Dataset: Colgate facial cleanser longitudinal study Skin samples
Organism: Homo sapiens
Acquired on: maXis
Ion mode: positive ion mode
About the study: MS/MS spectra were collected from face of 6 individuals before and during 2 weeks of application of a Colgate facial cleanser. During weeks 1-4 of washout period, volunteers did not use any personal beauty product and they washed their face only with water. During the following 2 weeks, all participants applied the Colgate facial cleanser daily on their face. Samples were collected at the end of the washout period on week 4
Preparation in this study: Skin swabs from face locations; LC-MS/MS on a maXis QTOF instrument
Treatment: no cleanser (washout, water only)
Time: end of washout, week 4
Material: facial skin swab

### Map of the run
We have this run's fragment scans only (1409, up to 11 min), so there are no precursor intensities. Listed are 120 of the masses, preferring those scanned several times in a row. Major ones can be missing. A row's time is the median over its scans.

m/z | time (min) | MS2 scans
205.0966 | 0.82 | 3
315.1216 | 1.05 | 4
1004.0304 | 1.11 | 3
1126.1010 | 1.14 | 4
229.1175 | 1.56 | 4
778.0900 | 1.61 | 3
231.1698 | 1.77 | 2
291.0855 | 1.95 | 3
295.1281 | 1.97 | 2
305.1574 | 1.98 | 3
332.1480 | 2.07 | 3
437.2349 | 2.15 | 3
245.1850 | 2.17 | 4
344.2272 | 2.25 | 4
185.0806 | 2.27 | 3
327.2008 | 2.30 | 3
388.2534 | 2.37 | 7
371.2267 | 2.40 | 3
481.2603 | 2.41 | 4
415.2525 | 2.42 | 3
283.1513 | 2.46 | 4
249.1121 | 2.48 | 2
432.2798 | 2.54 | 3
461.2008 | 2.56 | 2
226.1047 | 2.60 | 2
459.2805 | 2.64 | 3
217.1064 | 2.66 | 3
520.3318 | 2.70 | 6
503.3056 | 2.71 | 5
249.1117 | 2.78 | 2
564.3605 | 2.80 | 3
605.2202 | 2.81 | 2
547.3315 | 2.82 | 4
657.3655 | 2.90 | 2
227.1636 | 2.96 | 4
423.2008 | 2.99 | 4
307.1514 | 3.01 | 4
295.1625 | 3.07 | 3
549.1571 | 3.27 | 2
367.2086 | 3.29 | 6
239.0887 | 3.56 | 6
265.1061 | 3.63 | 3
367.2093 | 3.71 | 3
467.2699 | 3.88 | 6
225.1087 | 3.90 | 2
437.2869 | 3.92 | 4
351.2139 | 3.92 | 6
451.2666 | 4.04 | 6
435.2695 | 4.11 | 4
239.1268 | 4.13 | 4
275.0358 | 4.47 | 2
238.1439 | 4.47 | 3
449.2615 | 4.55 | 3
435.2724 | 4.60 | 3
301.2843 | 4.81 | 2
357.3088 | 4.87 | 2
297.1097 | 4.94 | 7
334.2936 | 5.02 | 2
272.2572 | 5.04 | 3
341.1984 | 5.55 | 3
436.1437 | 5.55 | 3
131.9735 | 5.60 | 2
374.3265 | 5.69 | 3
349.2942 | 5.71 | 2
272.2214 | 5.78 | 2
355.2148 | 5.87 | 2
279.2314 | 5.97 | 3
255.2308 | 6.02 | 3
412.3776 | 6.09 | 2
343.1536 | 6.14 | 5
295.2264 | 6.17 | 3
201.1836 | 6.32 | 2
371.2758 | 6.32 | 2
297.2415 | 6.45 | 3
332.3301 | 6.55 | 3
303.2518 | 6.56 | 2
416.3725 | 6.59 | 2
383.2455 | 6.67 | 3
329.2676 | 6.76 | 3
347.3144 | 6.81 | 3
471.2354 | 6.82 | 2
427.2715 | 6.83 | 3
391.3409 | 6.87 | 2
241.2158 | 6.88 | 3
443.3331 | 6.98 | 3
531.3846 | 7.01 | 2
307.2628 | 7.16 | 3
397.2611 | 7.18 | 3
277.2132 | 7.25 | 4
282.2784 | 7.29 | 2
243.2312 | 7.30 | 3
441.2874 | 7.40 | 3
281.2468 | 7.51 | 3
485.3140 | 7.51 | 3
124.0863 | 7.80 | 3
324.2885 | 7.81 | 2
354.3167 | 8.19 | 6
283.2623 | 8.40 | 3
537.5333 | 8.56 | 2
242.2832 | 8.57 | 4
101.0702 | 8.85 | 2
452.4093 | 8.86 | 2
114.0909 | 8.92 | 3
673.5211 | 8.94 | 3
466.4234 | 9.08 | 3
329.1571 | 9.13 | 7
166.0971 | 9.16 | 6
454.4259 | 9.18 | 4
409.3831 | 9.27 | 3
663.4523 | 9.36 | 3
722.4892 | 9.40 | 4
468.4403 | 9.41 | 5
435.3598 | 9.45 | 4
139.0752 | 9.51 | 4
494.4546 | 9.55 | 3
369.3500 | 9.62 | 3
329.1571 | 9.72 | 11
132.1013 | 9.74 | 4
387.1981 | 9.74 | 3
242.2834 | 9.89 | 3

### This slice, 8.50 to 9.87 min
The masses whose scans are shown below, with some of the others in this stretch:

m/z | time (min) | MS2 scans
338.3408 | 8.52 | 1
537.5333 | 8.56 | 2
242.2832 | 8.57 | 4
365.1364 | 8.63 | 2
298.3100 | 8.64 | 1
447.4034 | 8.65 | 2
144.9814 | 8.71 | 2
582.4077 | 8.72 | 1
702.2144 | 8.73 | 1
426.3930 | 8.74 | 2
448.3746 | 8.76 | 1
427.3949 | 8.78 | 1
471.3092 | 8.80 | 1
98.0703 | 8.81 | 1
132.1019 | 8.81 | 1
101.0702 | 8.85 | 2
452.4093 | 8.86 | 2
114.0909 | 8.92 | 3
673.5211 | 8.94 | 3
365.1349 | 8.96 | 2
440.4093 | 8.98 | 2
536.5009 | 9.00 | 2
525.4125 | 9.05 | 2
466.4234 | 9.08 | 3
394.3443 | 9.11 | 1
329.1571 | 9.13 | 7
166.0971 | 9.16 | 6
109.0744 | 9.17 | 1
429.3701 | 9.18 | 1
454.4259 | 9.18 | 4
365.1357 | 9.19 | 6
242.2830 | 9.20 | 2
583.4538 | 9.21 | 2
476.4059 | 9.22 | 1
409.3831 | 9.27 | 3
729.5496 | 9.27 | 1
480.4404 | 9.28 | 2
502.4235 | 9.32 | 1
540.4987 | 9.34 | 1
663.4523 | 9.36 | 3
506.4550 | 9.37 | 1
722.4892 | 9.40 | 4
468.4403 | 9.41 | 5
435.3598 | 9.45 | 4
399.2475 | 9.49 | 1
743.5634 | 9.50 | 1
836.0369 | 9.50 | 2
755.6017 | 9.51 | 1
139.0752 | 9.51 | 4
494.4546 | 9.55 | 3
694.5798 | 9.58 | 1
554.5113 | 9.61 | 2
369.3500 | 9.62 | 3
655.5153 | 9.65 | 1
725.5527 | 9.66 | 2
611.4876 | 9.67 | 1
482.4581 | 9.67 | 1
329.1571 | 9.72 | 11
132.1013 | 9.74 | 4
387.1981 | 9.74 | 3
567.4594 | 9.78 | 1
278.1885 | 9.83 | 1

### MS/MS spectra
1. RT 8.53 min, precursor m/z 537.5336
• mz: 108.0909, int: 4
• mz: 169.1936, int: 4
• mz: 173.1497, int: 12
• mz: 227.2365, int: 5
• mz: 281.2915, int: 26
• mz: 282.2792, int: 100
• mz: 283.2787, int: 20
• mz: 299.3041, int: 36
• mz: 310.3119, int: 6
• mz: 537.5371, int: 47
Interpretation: [M+H]+ of C34H68N2O2; a weak lead is N-[2-(hexadecanoylamino)ethyl]hexadecanamide, CCCCCCCCCCCCCCCC(=O)NCCNC(=O)CCCCCCCCCCCCCCC or something close to it. Estimated probability 0.59. Likely class: Fatty Acyls. A better scan would help confirm this.
Fragment ions:
  227.2365 C15H31O+
  282.2792 C18H36NO+
  299.3041 C18H39N2O+
  310.3119 C20H40NO+
  537.5371 precursor

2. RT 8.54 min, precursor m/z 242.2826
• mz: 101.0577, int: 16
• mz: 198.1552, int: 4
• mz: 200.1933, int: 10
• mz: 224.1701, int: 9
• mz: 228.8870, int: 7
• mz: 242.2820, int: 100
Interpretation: Tentative composition C16H36N+.

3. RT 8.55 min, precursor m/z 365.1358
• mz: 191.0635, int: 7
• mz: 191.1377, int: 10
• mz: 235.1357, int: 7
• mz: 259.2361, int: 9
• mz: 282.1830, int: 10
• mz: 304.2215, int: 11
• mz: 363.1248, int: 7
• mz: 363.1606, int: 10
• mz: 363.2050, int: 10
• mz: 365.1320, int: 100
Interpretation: Tentative composition C20H22NaO5+. Another ion of the same compound would help confirm this.

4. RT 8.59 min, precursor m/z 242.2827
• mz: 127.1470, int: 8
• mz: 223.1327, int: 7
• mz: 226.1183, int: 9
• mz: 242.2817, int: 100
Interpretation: Tentative composition C16H36N+.

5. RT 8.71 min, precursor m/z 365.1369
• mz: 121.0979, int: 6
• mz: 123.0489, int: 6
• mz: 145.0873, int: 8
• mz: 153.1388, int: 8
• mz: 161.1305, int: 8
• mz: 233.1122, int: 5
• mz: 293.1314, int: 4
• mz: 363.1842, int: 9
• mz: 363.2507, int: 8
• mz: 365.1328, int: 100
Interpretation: Tentative composition C20H22NaO5+. Another ion of the same compound would help confirm this.

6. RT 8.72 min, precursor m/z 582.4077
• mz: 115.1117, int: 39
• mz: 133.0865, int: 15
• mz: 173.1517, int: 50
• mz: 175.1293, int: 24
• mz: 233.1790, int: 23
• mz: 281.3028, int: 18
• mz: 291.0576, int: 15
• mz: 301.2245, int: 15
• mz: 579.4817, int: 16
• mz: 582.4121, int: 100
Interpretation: No confident match or formula.

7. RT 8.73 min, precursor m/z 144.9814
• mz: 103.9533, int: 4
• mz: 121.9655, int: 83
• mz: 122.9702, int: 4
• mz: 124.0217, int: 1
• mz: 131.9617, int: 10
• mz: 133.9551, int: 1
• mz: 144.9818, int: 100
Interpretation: Reads as inorganic or metal-containing ion. Estimated probability 0.80.

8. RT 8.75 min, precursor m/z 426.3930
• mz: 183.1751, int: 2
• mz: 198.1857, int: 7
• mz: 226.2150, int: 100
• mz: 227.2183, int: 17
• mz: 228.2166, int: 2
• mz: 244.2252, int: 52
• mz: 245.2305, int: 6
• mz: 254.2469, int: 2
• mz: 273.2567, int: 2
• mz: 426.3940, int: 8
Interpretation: Ion C26H52NO3+, likely [M+H]+ of C26H51NO3; structure open. Estimated probability 0.98. Likely class: Fatty Acyls.
Structure candidates for C26H51NO3 [M+H]+, most likely first:
  2-(dodecanoylamino)ethyl dodecanoate, CCCCCCCCCCCC(=O)NCCOC(=O)CCCCCCCCCCC 14%
  CCCCCCCCCCCC(=O)N(CCO)C(=O)CCCCCCCCCCC (in silico) 8%
  something else 78%
Fragment ions:
  198.1857 C12H24NO+
  226.2150 C14H28NO+
  244.2252 C14H30NO2+
  426.3940 precursor

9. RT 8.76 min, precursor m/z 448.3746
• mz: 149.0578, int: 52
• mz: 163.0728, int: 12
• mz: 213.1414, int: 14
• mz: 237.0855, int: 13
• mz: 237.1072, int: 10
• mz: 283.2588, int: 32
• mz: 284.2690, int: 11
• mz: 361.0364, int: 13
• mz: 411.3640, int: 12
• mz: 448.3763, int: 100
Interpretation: Appears at about the same time as scan 8, and the two masses fit one molecule, C26H51NO3, as [M+H]+ there and [M+Na]+ here. The ion is then C26H51NNaO3+.

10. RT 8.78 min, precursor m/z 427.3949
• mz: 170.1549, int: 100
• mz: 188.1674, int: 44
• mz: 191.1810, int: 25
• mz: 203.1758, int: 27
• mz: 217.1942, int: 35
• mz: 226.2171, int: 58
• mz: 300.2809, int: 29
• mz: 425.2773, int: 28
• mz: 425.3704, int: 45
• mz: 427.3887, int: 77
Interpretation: Small ions: 170.1549 C10H20NO+.

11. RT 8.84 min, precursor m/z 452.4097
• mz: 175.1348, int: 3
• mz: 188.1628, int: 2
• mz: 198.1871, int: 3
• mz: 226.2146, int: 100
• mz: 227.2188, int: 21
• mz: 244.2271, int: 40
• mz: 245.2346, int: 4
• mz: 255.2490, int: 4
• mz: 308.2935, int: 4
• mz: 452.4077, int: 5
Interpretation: Tentative composition C28H54NO3+. Estimated probability 0.68.
Fragment ions:
  226.2146 C14H28NO+
  244.2271 C14H30NO2+
  308.2935 C20H38NO+
  452.4077 precursor

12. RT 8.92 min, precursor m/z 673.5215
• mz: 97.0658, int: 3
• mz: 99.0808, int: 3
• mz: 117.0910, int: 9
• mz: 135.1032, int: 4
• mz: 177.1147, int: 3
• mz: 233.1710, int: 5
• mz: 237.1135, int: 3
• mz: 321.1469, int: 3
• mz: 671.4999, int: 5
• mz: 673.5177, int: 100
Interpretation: Tentative composition C36H74NaO9+. Another ion of the same compound would help confirm this.

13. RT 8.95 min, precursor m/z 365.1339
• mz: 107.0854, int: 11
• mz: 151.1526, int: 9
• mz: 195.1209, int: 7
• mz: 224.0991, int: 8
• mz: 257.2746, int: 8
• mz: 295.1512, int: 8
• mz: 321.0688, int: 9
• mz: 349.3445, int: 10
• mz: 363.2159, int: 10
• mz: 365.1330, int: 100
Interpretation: Tentative composition C20H22NaO5+. A better scan would help confirm this.

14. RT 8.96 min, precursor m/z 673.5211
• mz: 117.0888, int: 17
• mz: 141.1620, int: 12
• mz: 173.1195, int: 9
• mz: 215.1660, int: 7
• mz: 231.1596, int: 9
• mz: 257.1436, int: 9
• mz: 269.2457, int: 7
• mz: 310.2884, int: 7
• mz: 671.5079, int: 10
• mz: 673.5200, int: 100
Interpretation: Tentative composition C36H74NaO9+. Another ion of the same compound would help confirm this.

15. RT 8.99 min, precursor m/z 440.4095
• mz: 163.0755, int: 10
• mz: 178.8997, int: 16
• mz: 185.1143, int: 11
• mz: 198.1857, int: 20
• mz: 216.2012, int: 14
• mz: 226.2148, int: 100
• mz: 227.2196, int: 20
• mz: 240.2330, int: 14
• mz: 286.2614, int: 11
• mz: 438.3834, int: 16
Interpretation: Tentatively the lipid Cer 27:1;O2 (C27H53NO3, [M+H]+). Estimated probability 0.53.
Fragment ions:
  198.1857 C12H24NO+
  226.2148 C14H28NO+
  240.2330 C15H30NO+

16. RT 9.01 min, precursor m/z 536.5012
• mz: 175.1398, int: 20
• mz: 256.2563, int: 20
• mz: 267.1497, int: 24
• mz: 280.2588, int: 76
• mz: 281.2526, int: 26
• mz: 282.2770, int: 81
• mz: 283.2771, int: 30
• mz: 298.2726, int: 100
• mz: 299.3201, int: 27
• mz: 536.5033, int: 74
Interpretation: Tentative composition C34H66NO3+. Some main peaks are unassigned, so the spectrum may be mixed.

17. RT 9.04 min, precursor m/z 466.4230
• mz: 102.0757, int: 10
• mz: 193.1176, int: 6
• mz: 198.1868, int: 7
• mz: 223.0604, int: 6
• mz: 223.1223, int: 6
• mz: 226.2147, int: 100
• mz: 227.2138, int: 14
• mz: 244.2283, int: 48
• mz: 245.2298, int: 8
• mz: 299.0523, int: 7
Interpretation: Tentative formulas, best first: C29H56NO3+ 0.24.

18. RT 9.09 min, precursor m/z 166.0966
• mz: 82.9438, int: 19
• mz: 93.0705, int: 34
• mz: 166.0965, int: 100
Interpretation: Tentative composition C8H12N3O+. A better scan would help confirm this. Estimated probability 0.69.
Fragment ions:
  93.0705 C7H9+
  166.0965 precursor

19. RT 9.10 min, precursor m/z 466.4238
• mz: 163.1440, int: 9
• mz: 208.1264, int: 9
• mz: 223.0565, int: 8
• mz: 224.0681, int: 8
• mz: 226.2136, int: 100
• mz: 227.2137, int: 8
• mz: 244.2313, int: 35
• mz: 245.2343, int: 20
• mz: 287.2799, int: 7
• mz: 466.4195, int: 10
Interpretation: Tentative composition C29H56NO3+. A better scan would help confirm this. Some main peaks are unassigned, so the spectrum may be mixed.

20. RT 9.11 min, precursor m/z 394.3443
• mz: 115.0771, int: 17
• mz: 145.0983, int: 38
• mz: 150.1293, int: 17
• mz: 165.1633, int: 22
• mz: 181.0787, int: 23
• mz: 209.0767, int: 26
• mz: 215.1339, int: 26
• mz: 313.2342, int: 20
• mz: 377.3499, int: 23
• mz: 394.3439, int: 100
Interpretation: Tentative composition C28H44N+. May be an in-source fragment.

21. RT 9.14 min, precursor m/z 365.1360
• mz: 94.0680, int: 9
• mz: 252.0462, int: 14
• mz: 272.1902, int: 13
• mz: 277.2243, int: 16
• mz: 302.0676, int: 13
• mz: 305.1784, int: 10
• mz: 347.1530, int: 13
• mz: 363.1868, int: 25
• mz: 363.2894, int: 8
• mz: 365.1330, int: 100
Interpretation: Tentative composition C20H22NaO5+. A better scan would help confirm this.

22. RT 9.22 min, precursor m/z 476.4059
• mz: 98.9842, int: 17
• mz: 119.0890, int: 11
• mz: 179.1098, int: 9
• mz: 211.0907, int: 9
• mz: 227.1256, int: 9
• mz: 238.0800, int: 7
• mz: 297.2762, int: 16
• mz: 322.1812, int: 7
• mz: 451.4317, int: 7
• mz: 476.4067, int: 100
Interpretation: Tentative composition C28H55NNaO3+. Another ion of the same compound would help confirm this.

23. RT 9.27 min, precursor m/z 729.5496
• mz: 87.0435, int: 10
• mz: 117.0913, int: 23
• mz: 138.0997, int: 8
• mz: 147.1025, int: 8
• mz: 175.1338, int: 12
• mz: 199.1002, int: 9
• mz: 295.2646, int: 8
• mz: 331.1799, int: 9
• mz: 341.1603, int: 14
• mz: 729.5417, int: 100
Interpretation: Small ions: 87.0435 C4H7O2+.

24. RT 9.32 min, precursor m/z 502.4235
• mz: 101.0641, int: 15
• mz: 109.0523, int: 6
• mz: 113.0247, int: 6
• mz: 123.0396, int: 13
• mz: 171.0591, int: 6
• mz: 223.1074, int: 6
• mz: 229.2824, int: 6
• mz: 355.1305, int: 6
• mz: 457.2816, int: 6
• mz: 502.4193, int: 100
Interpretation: Tentative composition C30H57NNaO3+. Another ion of the same compound would help confirm this.

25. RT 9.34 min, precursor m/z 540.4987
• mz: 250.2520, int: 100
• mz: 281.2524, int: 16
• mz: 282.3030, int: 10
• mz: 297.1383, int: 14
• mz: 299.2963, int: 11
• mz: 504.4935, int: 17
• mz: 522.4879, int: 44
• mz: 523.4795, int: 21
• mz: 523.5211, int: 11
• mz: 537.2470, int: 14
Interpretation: Ion formula C33H66NO4+; adduct and structure open. Estimated probability 0.99.
Fragment ions:
  250.2520 C17H32N+
  299.2963 C19H39O2+
  522.4879 C33H64NO3+

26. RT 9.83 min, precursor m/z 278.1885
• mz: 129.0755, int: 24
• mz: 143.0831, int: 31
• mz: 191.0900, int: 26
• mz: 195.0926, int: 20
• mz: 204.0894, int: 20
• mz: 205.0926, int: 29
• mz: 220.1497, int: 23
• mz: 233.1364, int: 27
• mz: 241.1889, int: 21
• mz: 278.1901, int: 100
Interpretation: Tentative composition C20H24N+. A better scan would help confirm this. Some main peaks are unassigned, so the spectrum may be mixed.

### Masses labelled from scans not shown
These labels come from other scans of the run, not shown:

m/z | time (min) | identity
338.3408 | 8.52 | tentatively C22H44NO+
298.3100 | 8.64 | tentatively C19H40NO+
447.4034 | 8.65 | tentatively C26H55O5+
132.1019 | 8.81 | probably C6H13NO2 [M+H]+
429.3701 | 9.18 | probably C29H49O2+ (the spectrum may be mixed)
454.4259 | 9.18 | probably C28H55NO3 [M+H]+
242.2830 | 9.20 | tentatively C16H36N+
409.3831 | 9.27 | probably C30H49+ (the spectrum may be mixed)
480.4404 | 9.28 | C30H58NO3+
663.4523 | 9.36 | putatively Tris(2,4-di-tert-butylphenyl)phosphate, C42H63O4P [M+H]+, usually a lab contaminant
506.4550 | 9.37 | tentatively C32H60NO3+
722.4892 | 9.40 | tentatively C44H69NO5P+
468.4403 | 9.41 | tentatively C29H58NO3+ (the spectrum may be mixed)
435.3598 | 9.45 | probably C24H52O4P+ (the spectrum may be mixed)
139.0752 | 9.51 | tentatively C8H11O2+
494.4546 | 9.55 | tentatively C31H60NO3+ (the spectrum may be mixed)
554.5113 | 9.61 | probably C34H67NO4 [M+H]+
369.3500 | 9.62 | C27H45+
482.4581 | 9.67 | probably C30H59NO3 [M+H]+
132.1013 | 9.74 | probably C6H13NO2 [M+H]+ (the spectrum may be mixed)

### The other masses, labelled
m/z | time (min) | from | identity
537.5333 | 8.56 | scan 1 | tentatively N-[2-(hexadecanoylamino)ethyl]hexadecanamide or an isomer, C34H68N2O2 [M+H]+, usually a lab contaminant
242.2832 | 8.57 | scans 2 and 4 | tentatively C16H36N+
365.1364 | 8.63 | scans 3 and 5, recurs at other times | tentatively C20H22NaO5+ (perhaps background, or a peak's tail)
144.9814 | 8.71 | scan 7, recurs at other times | probably an inorganic or metal-containing ion (perhaps background, or a peak's tail)
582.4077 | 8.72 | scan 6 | unknown
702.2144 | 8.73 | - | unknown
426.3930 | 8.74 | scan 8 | probably C26H51NO3 [M+H]+
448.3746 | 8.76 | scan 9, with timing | probably [M+Na]+ of the molecule that gives 426.3930 (C26H51NO3)
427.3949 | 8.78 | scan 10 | unknown
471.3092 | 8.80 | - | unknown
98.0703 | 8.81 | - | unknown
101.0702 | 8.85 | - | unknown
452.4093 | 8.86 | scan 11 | tentatively C28H54NO3+
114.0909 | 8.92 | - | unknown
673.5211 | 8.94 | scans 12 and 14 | tentatively C36H74NaO9+
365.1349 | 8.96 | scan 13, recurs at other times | tentatively C20H22NaO5+ (perhaps background, or a peak's tail)
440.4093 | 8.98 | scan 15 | tentatively Cer 27:1;O2, C27H53NO3 [M+H]+
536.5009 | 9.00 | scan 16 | tentatively C34H66NO3+ (the spectrum may be mixed)
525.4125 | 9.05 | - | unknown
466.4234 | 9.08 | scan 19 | tentatively C29H56NO3+ (the spectrum may be mixed)
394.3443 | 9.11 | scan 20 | tentatively C28H44N+
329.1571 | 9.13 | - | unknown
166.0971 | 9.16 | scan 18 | tentatively C8H12N3O+
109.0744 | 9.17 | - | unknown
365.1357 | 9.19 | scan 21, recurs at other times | tentatively C20H22NaO5+ (perhaps background, or a peak's tail)
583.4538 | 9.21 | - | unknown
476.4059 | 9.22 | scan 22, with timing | probably [M+Na]+ of the molecule that gives 454.4259 (C28H55NO3)
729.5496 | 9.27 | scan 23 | unknown
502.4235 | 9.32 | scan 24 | tentatively C30H57NNaO3+
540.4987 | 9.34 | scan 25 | C33H66NO4+
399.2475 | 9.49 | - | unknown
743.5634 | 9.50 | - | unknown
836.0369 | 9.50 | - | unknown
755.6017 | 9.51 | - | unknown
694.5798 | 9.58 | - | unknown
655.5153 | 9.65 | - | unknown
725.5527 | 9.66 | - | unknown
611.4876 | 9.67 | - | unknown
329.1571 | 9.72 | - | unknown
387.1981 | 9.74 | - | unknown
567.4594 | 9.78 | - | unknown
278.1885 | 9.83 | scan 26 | tentatively C20H24N+ (the spectrum may be mixed)

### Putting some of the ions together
- At 8.74 min, 2 masses probably come from one molecule, C26H51NO3: 426.3930 [M+H]+ and 448.3746 [M+Na]+.
- At 9.18 min, 2 masses probably come from one molecule, C28H55NO3: 454.4259 [M+H]+ and 476.4059 [M+Na]+.